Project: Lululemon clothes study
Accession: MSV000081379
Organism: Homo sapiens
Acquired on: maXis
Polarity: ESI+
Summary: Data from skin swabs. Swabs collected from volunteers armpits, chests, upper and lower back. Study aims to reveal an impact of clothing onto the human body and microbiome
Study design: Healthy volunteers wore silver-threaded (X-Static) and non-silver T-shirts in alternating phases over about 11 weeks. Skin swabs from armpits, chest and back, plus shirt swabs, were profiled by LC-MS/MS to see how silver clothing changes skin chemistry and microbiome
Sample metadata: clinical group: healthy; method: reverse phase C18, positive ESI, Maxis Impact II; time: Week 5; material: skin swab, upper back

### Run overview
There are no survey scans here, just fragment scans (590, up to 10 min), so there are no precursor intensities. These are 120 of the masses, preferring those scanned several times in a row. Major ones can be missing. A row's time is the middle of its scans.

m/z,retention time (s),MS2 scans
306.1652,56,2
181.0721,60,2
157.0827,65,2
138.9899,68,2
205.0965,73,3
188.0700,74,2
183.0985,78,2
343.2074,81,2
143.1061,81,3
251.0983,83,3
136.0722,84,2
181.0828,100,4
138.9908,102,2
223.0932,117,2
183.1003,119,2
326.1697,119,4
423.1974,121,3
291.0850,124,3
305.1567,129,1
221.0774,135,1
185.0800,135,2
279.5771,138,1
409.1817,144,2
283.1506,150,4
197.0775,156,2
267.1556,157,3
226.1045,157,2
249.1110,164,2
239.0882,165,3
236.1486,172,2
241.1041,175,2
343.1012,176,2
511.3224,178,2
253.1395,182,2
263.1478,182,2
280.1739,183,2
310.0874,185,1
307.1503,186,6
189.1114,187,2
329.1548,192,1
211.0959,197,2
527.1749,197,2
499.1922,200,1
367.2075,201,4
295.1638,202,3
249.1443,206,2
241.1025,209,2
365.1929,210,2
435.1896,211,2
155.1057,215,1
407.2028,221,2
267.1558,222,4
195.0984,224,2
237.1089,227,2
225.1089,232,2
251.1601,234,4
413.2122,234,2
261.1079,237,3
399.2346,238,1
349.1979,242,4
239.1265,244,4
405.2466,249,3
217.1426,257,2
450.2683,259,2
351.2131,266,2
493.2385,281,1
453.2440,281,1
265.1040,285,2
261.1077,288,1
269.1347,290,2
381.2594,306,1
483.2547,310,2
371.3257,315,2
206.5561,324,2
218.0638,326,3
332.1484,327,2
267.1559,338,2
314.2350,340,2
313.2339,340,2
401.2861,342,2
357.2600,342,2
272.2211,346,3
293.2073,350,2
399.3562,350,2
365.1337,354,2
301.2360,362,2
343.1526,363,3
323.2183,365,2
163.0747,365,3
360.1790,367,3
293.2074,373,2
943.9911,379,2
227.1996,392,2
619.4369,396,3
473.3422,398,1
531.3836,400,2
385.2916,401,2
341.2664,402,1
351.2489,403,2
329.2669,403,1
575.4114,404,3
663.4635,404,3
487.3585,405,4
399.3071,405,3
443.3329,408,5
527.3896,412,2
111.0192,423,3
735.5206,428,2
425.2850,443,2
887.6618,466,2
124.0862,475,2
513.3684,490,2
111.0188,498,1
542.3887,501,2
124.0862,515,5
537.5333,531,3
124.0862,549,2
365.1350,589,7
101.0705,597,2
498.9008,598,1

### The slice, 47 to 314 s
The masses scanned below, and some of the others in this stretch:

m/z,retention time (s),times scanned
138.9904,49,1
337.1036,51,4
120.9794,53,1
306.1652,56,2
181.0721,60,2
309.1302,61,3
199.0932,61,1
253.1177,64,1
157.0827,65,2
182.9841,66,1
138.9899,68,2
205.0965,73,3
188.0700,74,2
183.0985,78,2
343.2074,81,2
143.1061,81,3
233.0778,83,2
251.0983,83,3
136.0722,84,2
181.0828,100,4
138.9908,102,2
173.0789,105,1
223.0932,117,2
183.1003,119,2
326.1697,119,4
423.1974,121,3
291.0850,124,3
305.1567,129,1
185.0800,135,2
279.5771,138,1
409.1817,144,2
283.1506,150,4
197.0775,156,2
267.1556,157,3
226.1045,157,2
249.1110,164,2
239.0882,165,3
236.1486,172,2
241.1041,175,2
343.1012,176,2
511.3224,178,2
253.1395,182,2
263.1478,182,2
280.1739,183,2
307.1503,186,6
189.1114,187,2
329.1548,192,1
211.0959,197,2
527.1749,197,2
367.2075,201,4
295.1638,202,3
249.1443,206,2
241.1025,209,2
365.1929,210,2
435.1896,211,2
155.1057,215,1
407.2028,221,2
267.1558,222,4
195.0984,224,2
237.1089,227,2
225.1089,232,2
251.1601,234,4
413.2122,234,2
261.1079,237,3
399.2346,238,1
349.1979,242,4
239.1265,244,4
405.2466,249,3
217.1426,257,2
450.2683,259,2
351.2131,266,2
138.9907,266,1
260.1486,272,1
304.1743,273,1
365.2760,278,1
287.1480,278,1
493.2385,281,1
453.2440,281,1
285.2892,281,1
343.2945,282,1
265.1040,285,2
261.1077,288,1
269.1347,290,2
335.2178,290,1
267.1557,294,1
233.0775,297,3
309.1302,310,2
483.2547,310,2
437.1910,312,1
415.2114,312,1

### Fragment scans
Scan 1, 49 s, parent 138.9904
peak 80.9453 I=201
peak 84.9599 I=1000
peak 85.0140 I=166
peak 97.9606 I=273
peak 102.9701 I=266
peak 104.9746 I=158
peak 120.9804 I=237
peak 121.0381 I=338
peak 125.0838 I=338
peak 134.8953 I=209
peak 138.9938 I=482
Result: Likely inorganic or metal-containing ion. This scan alone may not settle the call. (p = 0.71)

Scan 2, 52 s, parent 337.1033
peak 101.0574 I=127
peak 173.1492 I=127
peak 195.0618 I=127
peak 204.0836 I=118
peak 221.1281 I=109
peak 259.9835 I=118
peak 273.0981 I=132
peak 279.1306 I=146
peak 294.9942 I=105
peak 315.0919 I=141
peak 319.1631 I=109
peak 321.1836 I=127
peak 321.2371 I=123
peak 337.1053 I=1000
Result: Tentative composition C18H18NaO5+. This ion alone may not settle the call.

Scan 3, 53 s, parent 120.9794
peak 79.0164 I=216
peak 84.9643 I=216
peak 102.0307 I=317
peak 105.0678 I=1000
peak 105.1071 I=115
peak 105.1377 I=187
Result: Likely inorganic or metal-containing ion. This scan alone may not settle the call. (p = 0.68)

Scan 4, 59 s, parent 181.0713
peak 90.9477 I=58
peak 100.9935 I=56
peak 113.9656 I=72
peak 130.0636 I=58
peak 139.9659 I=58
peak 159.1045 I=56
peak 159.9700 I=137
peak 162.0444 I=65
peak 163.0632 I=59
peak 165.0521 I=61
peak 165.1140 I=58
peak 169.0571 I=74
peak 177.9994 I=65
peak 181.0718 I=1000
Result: Ion formula C7H9N4O2+; adduct and structure open. This scan alone may not settle the call.

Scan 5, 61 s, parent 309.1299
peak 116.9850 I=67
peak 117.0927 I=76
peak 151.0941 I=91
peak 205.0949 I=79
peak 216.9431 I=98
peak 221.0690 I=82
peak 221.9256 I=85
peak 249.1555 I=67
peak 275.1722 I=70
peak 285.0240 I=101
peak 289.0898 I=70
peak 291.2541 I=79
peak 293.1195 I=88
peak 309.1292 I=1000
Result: Tentative composition C14H22NaO6+. This ion alone may not settle the call.

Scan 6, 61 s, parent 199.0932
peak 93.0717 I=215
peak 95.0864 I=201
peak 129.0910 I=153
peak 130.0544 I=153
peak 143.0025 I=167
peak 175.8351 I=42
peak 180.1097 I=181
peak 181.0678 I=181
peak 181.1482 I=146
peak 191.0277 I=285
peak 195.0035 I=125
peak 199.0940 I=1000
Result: Tentative composition C8H16NaO4+. This ion alone may not settle the call.

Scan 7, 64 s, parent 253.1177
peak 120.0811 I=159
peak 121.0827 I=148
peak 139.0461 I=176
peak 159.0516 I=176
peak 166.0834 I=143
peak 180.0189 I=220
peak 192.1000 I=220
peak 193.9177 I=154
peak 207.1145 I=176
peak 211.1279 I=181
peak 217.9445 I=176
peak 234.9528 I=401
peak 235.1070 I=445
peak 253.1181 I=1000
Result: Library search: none. No confident formula. Losses from the precursor: H2O to 235.1070, CH2O2 to 207.1145.

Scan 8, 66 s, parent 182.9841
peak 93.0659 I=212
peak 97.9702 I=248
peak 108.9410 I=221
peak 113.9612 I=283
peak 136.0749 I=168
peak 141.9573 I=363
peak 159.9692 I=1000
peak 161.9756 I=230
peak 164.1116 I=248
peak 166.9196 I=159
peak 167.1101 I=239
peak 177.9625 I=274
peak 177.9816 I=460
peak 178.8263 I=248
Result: Likely inorganic or metal-containing ion. This scan alone may not settle the call. (p = 0.72)

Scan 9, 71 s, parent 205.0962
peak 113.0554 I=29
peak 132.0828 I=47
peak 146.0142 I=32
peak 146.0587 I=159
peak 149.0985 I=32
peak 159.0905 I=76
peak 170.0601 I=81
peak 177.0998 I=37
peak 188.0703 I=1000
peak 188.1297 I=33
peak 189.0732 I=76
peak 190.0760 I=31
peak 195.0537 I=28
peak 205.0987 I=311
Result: [M+H]+ of C11H12N2O2, probably Tryptophan, NC(Cc1c[nH]c2ccccc12)C(=O)O. (p = 0.80).
Peak formulas, by exact mass: 146.0587: C9H8NO+ (C2H5NO lost); 159.0905: C10H11N2+ tryptophan immonium; 170.0601: C11H8NO+ (H2O + NH3 lost); 188.0703: C11H10NO2+ (NH3 lost); 205.0987: C11H13N2O2+ (precursor)
Chance of each structure for C11H12N2O2 [M+H]+: 80% Tryptophan, NC(Cc1c[nH]c2ccccc12)C(=O)O; 20% none of these

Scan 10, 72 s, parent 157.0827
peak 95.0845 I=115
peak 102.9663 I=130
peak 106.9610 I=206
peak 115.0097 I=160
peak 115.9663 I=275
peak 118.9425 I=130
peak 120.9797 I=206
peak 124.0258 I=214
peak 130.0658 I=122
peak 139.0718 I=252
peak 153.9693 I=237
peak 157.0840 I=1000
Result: Tentative composition C6H14NaO3+. This ion alone may not settle the call.

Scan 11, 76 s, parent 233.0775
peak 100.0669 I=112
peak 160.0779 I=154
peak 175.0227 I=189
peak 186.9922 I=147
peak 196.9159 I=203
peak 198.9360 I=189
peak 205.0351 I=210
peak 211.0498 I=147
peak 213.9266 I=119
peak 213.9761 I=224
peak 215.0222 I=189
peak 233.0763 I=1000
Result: Tentative composition C11H14NaO4+. This scan alone may not settle the call. Much of the strong signal is not assigned to this ion.

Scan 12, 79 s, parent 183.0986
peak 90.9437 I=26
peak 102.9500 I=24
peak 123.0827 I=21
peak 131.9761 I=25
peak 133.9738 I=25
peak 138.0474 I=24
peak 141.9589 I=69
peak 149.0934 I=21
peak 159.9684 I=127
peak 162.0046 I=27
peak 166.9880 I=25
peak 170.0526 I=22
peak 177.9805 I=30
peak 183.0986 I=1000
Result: Likely inorganic or metal-containing ion. This scan alone may not settle the call. (p = 0.78)

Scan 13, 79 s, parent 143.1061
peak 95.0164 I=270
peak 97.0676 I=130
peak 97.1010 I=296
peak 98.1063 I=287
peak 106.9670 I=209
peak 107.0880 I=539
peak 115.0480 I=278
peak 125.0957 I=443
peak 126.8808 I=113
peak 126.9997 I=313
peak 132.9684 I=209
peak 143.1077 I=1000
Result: Ion C8H15O2+, likely [M+H]+ of C8H14O2; structure open.

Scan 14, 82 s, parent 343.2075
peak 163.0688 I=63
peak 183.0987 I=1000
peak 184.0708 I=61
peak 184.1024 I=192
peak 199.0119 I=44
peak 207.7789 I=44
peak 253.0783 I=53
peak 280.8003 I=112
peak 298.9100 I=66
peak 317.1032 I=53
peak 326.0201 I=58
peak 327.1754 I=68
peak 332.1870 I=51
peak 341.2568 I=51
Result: Ion formula C16H32NaO6+; adduct and structure open. This scan alone may not settle the call. (p = 0.97).
Peak formulas, by exact mass: 183.0987: C8H16NaO3+; 327.1754: C15H28NaO6+ (CH4 lost)

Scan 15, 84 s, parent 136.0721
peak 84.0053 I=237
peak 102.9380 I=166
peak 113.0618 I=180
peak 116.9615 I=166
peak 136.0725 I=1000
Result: Tentative composition C3H10N3O3+. This scan alone may not settle the call.

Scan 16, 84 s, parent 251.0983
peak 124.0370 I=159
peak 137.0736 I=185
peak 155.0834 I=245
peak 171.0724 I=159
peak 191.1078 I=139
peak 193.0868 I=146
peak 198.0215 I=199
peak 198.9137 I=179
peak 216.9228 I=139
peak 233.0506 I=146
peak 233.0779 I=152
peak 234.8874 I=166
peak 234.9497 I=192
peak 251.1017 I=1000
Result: Ion formula C10H16N2NaO4+; adduct and structure open. This ion alone may not settle the call.

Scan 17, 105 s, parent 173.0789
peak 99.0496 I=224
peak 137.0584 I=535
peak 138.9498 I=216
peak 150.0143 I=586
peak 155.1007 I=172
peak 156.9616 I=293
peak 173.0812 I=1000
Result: Tentative composition C8H13O4+. This scan alone may not settle the call.

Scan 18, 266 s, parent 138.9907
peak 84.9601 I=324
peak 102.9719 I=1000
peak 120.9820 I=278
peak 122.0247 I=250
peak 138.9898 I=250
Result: Reads as calcium adduct ion (CaCH7O5+). (p = 0.79)

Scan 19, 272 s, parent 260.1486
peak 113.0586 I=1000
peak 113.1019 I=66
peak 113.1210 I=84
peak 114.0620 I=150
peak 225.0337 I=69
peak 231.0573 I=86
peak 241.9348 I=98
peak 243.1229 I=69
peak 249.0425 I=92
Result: Tentative composition C12H22NO5+. This scan alone may not settle the call. (p = 0.88).
Peak formulas, by exact mass: 113.0586: C6H9O2+; 243.1229: C12H19O5+ (NH3 lost)

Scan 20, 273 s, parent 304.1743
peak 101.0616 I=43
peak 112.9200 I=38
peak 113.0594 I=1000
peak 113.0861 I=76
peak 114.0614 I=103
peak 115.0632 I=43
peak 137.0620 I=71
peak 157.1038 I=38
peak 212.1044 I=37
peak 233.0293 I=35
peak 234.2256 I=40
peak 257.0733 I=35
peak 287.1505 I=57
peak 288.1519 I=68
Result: Tentative composition C14H26NO6+. This scan alone may not settle the call. (p = 0.71).
Peak formulas, by exact mass: 101.0616: C5H9O2+; 113.0594: C6H9O2+; 287.1505: C14H23O6+ (NH3 lost)

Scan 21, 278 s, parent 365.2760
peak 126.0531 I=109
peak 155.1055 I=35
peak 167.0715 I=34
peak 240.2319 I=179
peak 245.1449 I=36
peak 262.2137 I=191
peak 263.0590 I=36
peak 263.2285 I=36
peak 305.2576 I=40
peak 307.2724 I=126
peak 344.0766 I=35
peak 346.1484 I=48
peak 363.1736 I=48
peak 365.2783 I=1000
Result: Lauramidopropyl betaine, CCCCCCCCCCCC(=O)NCCC[N+](C)(C)CC(=O)[O-] or a close isomer (C19H38N2O3, [M+Na]+). (p = 1.00).
Peak formulas, by exact mass: 167.0715: C9H11O3+; 240.2319: C15H30NO+; 305.2576: C17H34N2NaO+ (C2H4O2 lost); 365.2783: C19H38N2NaO3+ (precursor)

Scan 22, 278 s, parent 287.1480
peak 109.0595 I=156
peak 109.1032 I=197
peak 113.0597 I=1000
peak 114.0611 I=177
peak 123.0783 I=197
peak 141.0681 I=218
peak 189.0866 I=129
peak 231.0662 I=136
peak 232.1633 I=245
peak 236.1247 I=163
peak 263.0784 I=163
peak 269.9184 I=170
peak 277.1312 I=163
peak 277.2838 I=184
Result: Tentative composition C14H23O6+. This ion alone may not settle the call. Much of the strong signal is not assigned to this ion.

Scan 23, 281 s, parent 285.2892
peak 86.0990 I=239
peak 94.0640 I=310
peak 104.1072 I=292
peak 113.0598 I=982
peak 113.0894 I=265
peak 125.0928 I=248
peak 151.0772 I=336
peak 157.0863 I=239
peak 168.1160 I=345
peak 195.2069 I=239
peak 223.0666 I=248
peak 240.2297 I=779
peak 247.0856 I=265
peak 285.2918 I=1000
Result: Ion formula C17H37N2O+; adduct and structure open. This scan alone may not settle the call. Much of the strong signal is not assigned to this ion.

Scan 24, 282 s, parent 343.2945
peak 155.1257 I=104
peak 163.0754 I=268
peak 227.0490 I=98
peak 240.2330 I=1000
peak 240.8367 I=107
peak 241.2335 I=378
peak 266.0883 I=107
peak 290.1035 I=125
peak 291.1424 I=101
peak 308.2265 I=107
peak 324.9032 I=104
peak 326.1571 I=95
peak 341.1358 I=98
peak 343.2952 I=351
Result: Elutes with scan 21, and the two masses fit one molecule, C19H38N2O3, as [M+Na]+ there and [M+H]+ here. The ion is then C19H39N2O3+.
Peak formulas, by exact mass: 163.0754: C10H11O2+; 240.2330: C15H30NO+; 343.2952: C19H39N2O3+ (precursor)

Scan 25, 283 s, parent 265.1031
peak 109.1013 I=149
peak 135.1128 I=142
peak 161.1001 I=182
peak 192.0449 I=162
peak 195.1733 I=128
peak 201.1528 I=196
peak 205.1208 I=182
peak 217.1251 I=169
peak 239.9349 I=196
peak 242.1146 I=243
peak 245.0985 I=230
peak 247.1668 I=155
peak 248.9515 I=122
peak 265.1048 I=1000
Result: Tentative composition C12H18NaO5+. This ion alone may not settle the call.

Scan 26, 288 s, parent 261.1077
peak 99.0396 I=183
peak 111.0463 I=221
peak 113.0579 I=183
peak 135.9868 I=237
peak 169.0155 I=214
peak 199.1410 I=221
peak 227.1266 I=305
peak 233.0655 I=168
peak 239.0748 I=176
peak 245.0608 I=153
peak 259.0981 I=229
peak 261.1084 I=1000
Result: Tentative composition C13H18NaO4+. This ion alone may not settle the call. Much of the strong signal is not assigned to this ion.

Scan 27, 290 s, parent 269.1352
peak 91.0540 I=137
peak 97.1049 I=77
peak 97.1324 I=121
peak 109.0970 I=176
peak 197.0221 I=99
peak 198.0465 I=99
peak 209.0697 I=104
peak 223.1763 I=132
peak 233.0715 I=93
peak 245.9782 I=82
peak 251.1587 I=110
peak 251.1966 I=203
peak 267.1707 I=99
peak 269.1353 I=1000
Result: Ion formula C12H22NaO5+; adduct and structure open. This ion alone may not settle the call.

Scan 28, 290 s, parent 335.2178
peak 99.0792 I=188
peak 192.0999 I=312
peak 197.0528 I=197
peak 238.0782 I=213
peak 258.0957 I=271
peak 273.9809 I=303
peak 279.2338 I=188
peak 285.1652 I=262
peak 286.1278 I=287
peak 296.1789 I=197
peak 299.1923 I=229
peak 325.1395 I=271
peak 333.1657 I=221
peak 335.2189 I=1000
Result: Tentative composition C20H31O4+. This scan alone may not settle the call. Much of the strong signal is not assigned to this ion.

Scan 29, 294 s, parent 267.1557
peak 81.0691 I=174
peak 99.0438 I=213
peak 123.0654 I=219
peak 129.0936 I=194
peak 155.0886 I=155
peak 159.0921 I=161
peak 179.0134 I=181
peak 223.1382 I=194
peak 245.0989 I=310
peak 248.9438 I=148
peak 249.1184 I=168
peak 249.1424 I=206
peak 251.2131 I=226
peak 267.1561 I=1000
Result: Tentative composition C15H23O4+. This scan alone may not settle the call. Much of the strong signal is not assigned to this ion.

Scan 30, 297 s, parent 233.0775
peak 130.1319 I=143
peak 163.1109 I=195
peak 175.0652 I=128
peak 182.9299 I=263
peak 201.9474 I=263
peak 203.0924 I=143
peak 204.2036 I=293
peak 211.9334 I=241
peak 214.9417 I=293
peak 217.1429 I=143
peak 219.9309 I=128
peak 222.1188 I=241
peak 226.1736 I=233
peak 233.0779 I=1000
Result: Tentative composition C11H14NaO4+. This scan alone may not settle the call. Much of the strong signal is not assigned to this ion.

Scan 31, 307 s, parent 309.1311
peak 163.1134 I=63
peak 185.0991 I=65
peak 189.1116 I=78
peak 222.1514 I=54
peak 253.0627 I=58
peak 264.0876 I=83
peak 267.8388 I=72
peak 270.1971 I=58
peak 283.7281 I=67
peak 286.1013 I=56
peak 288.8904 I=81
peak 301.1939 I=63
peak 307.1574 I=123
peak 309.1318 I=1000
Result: Tentative composition C14H22NaO6+. This ion alone may not settle the call.

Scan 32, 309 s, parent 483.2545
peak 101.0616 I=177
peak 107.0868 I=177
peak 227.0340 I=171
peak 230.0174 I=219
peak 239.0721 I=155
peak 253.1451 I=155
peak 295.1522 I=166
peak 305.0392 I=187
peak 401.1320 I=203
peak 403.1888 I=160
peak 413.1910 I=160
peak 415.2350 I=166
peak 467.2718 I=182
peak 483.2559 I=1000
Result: Tentative composition C23H40NaO9+. This ion alone may not settle the call.

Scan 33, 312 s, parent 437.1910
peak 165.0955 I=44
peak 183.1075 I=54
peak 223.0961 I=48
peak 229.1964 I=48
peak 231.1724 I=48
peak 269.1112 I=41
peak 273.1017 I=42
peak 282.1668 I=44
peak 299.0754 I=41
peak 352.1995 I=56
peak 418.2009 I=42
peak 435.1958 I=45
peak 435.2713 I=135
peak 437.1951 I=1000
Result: Tentative composition C24H30NaO6+. This ion alone may not settle the call.

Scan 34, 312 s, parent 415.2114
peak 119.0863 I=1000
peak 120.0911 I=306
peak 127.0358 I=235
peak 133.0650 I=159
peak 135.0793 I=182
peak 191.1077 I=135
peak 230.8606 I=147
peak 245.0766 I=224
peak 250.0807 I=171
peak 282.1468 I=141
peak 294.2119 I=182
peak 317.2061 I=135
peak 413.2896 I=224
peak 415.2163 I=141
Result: Tentative composition C24H31O6+. Much of the strong signal is not assigned to this ion.

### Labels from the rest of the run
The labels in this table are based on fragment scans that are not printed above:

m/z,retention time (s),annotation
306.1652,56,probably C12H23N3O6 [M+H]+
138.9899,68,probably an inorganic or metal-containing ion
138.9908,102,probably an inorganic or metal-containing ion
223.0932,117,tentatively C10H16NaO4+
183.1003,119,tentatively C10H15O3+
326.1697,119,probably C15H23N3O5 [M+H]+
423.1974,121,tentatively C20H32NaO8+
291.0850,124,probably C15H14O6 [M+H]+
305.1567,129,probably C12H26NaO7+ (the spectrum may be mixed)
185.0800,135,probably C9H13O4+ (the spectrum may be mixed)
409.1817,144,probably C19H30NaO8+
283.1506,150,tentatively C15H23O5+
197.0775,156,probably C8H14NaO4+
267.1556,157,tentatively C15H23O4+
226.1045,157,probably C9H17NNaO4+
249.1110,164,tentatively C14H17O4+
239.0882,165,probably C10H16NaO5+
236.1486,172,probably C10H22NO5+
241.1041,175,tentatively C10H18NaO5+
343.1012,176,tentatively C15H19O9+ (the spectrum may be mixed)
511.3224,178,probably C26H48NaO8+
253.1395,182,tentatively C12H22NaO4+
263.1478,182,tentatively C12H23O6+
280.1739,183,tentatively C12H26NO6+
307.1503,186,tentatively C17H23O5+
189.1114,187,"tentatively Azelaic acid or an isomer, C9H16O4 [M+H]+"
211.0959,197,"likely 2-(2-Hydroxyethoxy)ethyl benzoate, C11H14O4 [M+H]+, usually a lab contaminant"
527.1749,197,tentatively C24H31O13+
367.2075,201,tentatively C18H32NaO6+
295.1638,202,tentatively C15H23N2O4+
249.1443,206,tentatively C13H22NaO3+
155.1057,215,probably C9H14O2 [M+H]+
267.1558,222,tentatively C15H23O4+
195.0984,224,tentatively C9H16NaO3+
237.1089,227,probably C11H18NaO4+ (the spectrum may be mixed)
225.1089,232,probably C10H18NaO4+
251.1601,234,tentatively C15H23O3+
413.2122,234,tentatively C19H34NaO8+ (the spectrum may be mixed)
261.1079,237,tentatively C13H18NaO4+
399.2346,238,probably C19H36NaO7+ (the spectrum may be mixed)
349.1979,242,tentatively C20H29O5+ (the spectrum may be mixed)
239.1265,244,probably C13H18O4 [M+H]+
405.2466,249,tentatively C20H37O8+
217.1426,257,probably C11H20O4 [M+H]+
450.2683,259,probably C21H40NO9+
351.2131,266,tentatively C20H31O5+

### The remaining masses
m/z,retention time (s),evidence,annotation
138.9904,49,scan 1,probably an inorganic or metal-containing ion
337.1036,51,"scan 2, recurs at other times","tentatively C18H18NaO5+ (perhaps background, or a peak's tail)"
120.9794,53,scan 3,probably an inorganic or metal-containing ion
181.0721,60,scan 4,probably C7H9N4O2+
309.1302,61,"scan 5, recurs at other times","tentatively C14H22NaO6+ (perhaps background, or a peak's tail)"
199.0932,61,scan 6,tentatively C8H16NaO4+
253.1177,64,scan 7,unassigned
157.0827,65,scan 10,tentatively C6H14NaO3+
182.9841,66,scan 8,probably an inorganic or metal-containing ion
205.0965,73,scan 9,"likely Tryptophan, C11H12N2O2 [M+H]+"
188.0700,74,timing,probably [M+H-NH3]+ of the molecule that gives 205.0965 (likely Tryptophan)
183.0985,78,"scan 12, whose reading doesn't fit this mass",unassigned
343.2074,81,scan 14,probably C16H32NaO6+
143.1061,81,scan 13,probably C8H14O2 [M+H]+
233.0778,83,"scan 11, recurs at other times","tentatively C11H14NaO4+ (the spectrum may be mixed) (perhaps background, or a peak's tail)"
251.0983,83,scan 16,probably C10H16N2NaO4+
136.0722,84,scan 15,tentatively C3H10N3O3+
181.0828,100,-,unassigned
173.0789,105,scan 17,tentatively C8H13O4+
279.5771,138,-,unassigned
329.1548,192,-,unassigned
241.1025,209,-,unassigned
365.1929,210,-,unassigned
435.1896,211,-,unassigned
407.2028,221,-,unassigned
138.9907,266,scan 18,probably a calcium adduct ion
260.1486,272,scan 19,tentatively C12H22NO5+
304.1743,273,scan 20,tentatively C14H26NO6+
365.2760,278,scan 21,"Lauramidopropyl betaine or an isomer, C19H38N2O3 [M+Na]+, usually a lab contaminant"
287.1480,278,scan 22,tentatively C14H23O6+ (the spectrum may be mixed)
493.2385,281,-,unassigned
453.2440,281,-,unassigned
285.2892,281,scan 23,probably C17H37N2O+ (the spectrum may be mixed)
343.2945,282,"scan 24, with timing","probably [M+H]+ of the molecule that gives 365.2760 (Lauramidopropyl betaine or an isomer), usually a lab contaminant"
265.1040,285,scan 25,tentatively C12H18NaO5+
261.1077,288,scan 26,tentatively C13H18NaO4+ (the spectrum may be mixed)
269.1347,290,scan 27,probably C12H22NaO5+
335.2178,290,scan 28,tentatively C20H31O4+ (the spectrum may be mixed)
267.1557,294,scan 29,tentatively C15H23O4+ (the spectrum may be mixed)
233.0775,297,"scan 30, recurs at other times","tentatively C11H14NaO4+ (the spectrum may be mixed) (perhaps background, or a peak's tail)"
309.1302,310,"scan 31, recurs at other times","tentatively C14H22NaO6+ (perhaps background, or a peak's tail)"
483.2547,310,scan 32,tentatively C23H40NaO9+
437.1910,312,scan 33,tentatively C24H30NaO6+
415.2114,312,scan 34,tentatively C24H31O6+ (the spectrum may be mixed)

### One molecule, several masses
- At 73 s, 2 masses probably come from one molecule, likely Tryptophan (C11H12N2O2): 205.0965 [M+H]+ and 188.0700 [M+H-NH3]+.
- At 278 s, 2 masses probably come from one molecule, Lauramidopropyl betaine or an isomer (C19H38N2O3), usually a lab contaminant: 365.2760 [M+Na]+ and 343.2945 [M+H]+.